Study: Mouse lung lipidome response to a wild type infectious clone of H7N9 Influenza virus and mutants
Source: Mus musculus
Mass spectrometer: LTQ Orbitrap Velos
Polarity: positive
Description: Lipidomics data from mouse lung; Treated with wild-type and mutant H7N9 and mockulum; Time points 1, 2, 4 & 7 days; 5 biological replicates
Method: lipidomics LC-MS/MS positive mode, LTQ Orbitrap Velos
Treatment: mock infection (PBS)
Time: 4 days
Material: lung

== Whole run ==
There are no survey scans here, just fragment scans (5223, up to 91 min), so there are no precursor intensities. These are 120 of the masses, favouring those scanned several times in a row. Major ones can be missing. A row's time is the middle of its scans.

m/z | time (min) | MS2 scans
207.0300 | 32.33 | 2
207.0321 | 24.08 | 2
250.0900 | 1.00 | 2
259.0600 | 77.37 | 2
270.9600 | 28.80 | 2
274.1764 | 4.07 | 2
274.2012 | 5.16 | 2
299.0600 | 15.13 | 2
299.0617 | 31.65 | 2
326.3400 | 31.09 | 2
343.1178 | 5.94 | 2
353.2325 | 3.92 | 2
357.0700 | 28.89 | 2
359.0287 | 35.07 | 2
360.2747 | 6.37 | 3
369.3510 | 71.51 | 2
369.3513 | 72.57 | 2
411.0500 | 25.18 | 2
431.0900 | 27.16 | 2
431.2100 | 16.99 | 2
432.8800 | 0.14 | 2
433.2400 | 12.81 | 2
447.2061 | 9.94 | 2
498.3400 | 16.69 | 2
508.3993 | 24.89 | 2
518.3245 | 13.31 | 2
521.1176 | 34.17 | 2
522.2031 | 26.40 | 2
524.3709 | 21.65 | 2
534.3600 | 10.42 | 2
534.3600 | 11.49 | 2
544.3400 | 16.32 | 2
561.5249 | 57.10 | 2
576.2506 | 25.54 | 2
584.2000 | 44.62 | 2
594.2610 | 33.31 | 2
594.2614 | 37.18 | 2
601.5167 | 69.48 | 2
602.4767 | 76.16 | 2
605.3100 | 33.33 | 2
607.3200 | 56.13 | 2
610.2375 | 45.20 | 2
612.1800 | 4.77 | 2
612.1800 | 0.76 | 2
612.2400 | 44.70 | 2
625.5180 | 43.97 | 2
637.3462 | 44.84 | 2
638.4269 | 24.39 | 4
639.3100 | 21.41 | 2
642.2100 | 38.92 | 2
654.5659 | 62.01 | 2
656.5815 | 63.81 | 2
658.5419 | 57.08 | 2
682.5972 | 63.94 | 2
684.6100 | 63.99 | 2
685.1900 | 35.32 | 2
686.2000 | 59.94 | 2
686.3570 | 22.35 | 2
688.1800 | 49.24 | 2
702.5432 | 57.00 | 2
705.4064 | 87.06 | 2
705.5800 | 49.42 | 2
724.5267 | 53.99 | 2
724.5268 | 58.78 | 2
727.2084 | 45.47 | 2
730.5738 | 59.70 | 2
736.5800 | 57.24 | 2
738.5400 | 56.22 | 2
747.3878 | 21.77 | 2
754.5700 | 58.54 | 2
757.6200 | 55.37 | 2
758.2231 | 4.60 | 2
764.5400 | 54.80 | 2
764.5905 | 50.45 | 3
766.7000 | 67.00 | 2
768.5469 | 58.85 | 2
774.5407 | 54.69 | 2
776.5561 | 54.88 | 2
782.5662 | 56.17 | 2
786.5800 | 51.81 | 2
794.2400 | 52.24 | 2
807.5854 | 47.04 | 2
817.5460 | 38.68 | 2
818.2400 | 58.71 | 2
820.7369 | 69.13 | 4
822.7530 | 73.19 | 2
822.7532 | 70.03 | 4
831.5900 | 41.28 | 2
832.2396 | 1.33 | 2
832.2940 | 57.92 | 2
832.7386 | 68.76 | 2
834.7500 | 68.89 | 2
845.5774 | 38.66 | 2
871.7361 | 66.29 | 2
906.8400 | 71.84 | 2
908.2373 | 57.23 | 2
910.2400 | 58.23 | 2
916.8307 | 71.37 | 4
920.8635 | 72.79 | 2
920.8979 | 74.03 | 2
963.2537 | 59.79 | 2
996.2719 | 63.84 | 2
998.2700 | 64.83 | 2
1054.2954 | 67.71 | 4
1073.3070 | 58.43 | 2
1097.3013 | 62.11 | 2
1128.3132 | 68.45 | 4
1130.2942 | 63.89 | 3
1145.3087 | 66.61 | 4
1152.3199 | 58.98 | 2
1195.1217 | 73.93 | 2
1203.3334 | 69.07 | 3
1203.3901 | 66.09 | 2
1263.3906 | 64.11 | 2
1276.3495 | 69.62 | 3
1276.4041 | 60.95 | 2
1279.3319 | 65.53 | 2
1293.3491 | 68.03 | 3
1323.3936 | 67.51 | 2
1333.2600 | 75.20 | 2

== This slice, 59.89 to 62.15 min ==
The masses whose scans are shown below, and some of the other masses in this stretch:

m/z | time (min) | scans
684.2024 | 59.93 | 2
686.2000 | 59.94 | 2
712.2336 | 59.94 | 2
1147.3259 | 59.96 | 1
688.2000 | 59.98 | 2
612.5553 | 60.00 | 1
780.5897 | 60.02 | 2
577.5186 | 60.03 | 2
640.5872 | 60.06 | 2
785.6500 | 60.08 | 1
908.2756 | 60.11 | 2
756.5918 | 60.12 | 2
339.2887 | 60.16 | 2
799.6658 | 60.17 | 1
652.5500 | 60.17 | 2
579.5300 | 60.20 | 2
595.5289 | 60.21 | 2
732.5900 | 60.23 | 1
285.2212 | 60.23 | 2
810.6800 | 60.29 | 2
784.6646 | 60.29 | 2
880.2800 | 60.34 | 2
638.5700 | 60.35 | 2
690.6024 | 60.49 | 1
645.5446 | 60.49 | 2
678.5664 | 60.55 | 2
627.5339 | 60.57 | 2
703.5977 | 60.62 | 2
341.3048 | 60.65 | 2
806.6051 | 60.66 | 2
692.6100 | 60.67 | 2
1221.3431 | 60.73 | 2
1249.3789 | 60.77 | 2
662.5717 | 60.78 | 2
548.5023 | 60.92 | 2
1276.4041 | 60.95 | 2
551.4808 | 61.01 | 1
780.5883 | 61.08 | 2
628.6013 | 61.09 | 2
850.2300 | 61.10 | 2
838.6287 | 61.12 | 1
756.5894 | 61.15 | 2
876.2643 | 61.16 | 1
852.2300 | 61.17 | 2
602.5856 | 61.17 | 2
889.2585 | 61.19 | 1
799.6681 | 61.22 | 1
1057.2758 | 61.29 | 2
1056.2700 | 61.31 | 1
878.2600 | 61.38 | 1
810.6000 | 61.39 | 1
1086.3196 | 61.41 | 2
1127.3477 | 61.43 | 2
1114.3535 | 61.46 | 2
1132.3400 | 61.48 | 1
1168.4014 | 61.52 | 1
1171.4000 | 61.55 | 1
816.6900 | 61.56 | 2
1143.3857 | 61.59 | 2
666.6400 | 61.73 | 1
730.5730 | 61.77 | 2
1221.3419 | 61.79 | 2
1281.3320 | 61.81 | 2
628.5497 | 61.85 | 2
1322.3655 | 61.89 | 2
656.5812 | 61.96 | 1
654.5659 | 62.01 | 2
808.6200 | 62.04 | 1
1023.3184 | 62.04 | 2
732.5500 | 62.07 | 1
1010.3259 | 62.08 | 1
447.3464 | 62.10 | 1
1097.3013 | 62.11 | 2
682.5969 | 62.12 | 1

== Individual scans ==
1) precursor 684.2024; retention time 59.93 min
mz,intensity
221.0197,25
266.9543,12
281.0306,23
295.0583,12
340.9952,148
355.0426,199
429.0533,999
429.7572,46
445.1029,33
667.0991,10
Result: Reads as siloxane background ion. A better scan would help confirm this.

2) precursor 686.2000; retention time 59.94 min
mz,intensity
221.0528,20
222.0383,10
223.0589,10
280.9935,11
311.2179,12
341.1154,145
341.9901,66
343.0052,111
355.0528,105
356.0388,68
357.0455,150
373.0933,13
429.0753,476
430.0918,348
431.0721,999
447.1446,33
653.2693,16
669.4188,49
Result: Reads as siloxane background ion. A better scan would help confirm this.

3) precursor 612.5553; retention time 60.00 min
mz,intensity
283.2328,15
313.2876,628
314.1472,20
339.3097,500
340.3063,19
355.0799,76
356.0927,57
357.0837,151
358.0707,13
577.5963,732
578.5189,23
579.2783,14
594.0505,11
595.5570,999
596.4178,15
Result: Tentative composition C37H74NO5+. A better scan would help confirm this.

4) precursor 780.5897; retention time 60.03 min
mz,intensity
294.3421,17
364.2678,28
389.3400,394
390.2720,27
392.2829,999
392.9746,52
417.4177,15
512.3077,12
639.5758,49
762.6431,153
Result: The ion is C45H83NO7P+. A better scan would help confirm this.
Fragment ions: 389.3400: C26H45O2+

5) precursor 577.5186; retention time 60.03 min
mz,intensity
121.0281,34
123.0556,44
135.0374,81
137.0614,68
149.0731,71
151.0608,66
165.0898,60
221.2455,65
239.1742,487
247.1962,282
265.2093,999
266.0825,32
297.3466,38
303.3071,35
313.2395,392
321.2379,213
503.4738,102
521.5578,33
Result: The ion is C37H69O4+. A better scan would help confirm this.

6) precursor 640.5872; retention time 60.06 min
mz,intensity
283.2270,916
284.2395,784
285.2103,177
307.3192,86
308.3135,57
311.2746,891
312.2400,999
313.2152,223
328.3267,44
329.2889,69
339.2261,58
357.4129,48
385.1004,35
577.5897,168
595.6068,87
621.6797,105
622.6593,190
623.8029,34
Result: Tentative composition C39H78NO5+.

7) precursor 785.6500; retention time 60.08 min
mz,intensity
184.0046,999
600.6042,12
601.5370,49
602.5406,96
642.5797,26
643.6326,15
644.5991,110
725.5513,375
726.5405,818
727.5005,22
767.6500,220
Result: Tentative composition C45H90N2O6P+. A better scan would help confirm this.

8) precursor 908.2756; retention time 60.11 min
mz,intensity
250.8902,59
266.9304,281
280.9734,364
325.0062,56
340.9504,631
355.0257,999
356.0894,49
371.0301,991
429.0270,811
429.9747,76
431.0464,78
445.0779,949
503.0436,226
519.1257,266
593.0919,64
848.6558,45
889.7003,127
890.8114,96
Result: Reads as siloxane background ion. A better scan would help confirm this.

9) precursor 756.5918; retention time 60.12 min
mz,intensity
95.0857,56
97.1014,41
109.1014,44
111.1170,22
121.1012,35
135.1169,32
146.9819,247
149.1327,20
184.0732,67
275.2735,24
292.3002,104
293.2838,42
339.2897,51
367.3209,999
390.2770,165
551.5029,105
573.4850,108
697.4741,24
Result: The ion is C43H83NO7P+.
Fragment ions: 95.0857: C7H11+; 97.1014: C7H13+; 109.1014: C8H13+; 184.0732: C5H15NO4P+; 292.3002: C20H38N+; 293.2838: C20H37O+; 339.2897: C21H39O3+; 367.3209: C23H43O3+; 390.2770: C20H41NO4P+; 551.5029: C35H67O4+

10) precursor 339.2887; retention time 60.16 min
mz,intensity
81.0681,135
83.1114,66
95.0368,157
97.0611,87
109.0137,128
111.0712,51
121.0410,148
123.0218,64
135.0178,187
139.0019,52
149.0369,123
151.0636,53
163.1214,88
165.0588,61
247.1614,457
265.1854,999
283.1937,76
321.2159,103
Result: The ion is C21H39O3+. A better scan would help confirm this. Some main peaks are unassigned, so the spectrum may be mixed.

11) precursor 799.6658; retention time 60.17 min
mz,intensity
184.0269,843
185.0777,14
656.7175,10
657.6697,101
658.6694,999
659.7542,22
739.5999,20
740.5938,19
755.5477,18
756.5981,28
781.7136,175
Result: The ion is C46H92N2O6P+. A better scan would help confirm this.

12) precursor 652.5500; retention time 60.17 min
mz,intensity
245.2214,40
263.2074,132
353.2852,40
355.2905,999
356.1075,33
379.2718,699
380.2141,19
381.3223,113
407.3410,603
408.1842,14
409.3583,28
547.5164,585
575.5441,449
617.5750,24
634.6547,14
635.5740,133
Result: The ion is C39H74NO6+. A better scan would help confirm this.

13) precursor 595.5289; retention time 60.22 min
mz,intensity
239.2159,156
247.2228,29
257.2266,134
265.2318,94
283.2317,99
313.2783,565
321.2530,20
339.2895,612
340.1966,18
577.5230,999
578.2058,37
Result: Tentative composition C37H71O5+. Another ion of the same compound would help confirm this.

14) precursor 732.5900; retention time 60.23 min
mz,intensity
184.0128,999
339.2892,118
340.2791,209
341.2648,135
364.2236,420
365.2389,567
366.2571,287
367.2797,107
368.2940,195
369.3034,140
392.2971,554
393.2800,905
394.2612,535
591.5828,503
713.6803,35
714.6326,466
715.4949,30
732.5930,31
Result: Tentative composition C41H83NO7P+.
Fragment ions: 339.2892: C21H39O3+; 364.2236: C17H35NO5P+; 369.3034: C25H39NO+•; 393.2800: C27H37O2+; 732.5930: C41H83NO7P+ (precursor)

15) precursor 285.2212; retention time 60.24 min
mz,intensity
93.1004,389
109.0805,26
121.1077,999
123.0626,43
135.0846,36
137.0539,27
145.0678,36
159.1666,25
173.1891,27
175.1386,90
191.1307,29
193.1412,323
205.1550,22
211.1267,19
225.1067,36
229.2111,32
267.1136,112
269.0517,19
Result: The ion is C20H29O+. A better scan would help confirm this. Some main peaks are unassigned, so the spectrum may be mixed.

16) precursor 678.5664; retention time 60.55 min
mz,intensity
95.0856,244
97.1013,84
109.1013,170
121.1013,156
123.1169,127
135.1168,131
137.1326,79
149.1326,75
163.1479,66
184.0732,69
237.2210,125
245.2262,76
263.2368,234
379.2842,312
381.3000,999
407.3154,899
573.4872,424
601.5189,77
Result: Ion C41H76NO6+, likely [M+NH4]+ of C41H72O6; structure open.
Fragment ions: 95.0856: C7H11+; 97.1013: C7H13+; 109.1013: C8H13+; 121.1013: C9H13+; 123.1169: C9H15+; 135.1168: C10H15+; 137.1326: C10H17+; 149.1326: C11H17+; 163.1479: C12H19+; 237.2210: C16H29O+; 245.2262: C18H29+; 263.2368: C18H31O+; 379.2842: C23H39O4+; 381.3000: C23H41O4+; 407.3154: C25H43O4+; 573.4872: C37H65O4+ loss of C4H11NO2; 601.5189: C39H69O4+ loss of C2H7NO2

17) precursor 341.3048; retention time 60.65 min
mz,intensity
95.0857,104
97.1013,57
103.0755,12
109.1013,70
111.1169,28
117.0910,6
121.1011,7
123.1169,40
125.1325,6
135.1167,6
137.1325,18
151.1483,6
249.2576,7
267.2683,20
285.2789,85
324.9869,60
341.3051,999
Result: The ion is C21H41O3+. Class: Glycerolipids.
Fragment ions: 95.0857: C7H11+; 97.1013: C7H13+; 103.0755: C5H11O2+; 109.1013: C8H13+; 111.1169: C8H15+; 117.0910: C6H13O2+; 121.1011: C9H13+; 123.1169: C9H15+; 125.1325: C9H17+; 135.1167: C10H15+; 137.1325: C10H17+; 151.1483: C11H19+ loss of C10H22O3; 249.2576: C18H33+ loss of C3H8O3; 267.2683: C18H35O+ loss of C3H6O2; 285.2789: C18H37O2+ loss of C3H4O; 341.3051: C21H41O3+ (precursor)

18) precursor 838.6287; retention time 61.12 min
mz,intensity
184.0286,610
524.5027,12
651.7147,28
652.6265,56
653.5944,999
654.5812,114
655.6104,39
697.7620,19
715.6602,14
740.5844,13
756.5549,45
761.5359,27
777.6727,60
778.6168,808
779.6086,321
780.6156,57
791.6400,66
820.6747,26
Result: Probably PC 38:1, C46H90NO8P, as [M+Na]+. Another ion of the same compound would help confirm this.
Fragment ions: 652.6265: C41H82NO4+ loss of C5H8NaO4P

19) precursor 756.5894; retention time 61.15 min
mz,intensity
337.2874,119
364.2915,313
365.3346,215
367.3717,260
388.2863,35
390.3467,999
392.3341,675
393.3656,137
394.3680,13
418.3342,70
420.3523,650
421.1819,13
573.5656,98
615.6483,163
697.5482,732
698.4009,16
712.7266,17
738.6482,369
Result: Tentative composition C43H83NO7P+. A better scan would help confirm this.

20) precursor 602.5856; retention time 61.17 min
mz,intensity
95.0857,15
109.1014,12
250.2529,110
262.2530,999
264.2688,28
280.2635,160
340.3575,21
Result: The ion is C40H76NO2+.
Fragment ions: 250.2529: C17H32N+; 262.2530: C18H32N+; 280.2635: C18H34NO+

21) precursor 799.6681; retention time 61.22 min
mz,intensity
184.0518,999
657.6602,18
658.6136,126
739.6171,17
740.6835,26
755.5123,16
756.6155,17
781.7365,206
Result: Probably PE-Cer 44:2;O2, C46H91N2O6P, as [M+H]+. A better scan would help confirm this.
Fragment ions: 658.6136: C43H80NO3+

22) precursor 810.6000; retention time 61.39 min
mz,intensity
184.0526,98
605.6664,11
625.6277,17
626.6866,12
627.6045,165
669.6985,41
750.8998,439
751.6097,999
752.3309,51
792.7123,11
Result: Tentative composition C46H85NO8P+. A better scan would help confirm this.

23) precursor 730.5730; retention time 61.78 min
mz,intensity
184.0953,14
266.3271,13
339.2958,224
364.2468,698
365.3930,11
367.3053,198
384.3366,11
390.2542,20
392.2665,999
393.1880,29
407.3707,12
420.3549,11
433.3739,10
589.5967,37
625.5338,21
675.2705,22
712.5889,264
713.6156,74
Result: The ion is C41H81NO7P+. A better scan would help confirm this.

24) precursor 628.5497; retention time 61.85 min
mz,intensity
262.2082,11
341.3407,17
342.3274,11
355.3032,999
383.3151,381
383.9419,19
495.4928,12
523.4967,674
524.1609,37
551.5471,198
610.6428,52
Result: Tentative composition C37H74NO6+.

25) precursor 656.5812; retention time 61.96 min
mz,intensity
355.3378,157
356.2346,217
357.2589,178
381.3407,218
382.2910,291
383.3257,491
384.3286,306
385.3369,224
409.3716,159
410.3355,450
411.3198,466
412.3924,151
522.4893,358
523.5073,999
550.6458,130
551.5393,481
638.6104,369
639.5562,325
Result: Tentative composition C39H78NO6+.

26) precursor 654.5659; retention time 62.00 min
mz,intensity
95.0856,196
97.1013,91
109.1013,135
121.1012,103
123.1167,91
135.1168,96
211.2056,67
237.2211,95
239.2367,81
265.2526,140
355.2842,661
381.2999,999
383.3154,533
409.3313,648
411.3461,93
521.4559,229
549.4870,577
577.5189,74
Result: Lipid: TG 36:1 (C39H72O6, [M+NH4]+).
Fragment ions: 95.0856: C7H11+; 97.1013: C7H13+; 109.1013: C8H13+; 121.1012: C9H13+; 123.1167: C9H15+; 135.1168: C10H15+; 211.2056: C14H27O+; 237.2211: C16H29O+; 239.2367: C16H31O+; 265.2526: C18H33O+; 355.2842: C21H39O4+; 381.2999: C23H41O4+; 383.3154: C23H43O4+; 409.3313: C25H45O4+; 411.3461: C25H47O4+; 521.4559: C33H61O4+ loss of C6H15NO2; 549.4870: C35H65O4+ loss of C4H11NO2; 577.5189: C37H69O4+ loss of C2H7NO2

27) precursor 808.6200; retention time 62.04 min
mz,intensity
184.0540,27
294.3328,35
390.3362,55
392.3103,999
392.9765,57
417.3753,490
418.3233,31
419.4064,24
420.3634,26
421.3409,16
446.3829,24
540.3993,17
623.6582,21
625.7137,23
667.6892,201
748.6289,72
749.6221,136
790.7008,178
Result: The ion is C47H87NO7P+. A better scan would help confirm this.

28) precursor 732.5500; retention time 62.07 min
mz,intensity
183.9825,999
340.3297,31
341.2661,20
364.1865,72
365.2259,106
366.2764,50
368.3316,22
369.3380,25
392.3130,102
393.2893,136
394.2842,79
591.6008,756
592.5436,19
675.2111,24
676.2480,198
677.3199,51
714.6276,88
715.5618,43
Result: Tentative composition C40H79NO8P+. A better scan would help confirm this. Some main peaks are unassigned, so the spectrum may be mixed.

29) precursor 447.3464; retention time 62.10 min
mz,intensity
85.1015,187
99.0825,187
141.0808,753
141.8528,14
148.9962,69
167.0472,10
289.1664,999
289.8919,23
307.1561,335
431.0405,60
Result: Tentative composition C28H47O4+. Some main peaks are unassigned, so the spectrum may be mixed.

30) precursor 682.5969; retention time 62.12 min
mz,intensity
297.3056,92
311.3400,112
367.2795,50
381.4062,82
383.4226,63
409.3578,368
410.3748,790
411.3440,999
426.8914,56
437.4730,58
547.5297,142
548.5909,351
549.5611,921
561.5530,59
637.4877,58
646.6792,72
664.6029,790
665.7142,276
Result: Tentative composition C41H80NO6+.

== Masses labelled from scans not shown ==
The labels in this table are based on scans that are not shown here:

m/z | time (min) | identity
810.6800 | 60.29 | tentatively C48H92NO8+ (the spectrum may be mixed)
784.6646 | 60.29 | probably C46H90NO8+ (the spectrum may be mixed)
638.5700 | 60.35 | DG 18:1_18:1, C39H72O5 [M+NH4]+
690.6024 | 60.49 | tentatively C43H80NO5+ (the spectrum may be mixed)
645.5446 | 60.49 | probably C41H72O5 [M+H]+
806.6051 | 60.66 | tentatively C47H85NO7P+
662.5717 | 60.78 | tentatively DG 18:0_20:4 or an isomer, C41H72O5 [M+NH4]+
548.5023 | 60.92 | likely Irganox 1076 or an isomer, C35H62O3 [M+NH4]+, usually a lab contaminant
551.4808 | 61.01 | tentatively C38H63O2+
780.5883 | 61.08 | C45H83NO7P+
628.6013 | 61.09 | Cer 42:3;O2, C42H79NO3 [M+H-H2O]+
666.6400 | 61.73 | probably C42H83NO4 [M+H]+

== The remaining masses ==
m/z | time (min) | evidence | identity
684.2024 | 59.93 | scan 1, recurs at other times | probably a siloxane background ion (perhaps background, or a peak's tail)
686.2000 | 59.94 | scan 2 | probably a siloxane background ion
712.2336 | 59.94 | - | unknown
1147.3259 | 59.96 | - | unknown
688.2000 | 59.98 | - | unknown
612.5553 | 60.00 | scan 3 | tentatively C37H74NO5+
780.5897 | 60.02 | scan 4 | probably C45H83NO7P+
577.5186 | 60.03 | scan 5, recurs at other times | probably C37H69O4+ (perhaps background, or a peak's tail)
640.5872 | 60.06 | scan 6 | tentatively C39H78NO5+
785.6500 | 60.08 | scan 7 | tentatively C45H90N2O6P+
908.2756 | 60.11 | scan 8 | probably a siloxane background ion
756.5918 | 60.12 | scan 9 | C43H83NO7P+
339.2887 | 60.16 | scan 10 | probably C21H39O3+ (the spectrum may be mixed)
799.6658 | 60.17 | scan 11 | probably C46H92N2O6P+
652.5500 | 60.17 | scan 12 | probably C39H74NO6+
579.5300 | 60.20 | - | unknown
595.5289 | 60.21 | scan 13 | tentatively C37H71O5+
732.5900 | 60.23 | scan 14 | tentatively C41H83NO7P+
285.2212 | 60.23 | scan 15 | probably C20H29O+ (the spectrum may be mixed)
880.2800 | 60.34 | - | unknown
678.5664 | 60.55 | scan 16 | probably C41H72O6 [M+NH4]+
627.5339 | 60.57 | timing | probably [M+H-H2O]+ of the molecule that gives 645.5446 (C41H72O5)
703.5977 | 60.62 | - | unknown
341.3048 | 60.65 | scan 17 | C21H41O3+
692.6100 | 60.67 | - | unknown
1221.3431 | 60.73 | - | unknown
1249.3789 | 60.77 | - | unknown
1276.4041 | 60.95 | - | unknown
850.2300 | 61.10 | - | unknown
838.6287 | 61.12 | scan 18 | likely PC 38:1, C46H90NO8P [M+Na]+
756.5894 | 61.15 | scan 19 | tentatively C43H83NO7P+
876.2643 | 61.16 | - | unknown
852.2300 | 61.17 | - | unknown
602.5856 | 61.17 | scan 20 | C40H76NO2+
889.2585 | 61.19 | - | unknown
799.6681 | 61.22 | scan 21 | likely PE-Cer 44:2;O2, C46H91N2O6P [M+H]+
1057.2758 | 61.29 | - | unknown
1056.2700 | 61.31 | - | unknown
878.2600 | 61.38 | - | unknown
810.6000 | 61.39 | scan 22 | tentatively C46H85NO8P+
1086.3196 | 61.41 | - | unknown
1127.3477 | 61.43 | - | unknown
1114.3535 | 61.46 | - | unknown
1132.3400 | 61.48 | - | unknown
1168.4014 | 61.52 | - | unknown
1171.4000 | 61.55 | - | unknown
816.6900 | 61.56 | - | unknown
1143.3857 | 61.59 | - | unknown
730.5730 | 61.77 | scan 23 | probably C41H81NO7P+
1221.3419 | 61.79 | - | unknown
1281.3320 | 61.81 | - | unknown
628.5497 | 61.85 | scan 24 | tentatively C37H74NO6+
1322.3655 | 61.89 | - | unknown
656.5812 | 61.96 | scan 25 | tentatively C39H78NO6+
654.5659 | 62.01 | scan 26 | TG 36:1, C39H72O6 [M+NH4]+
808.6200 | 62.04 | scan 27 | probably C47H87NO7P+
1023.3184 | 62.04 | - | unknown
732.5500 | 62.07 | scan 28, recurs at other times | tentatively C40H79NO8P+ (the spectrum may be mixed) (perhaps background, or a peak's tail)
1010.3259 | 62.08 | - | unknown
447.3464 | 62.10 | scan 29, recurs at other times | tentatively C28H47O4+ (the spectrum may be mixed) (perhaps background, or a peak's tail)
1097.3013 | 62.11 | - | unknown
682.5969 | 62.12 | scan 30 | tentatively C41H80NO6+

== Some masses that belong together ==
- At 60.49 min, 2 masses probably come from one molecule, C41H72O5: 645.5446 [M+H]+ and 627.5339 [M+H-H2O]+.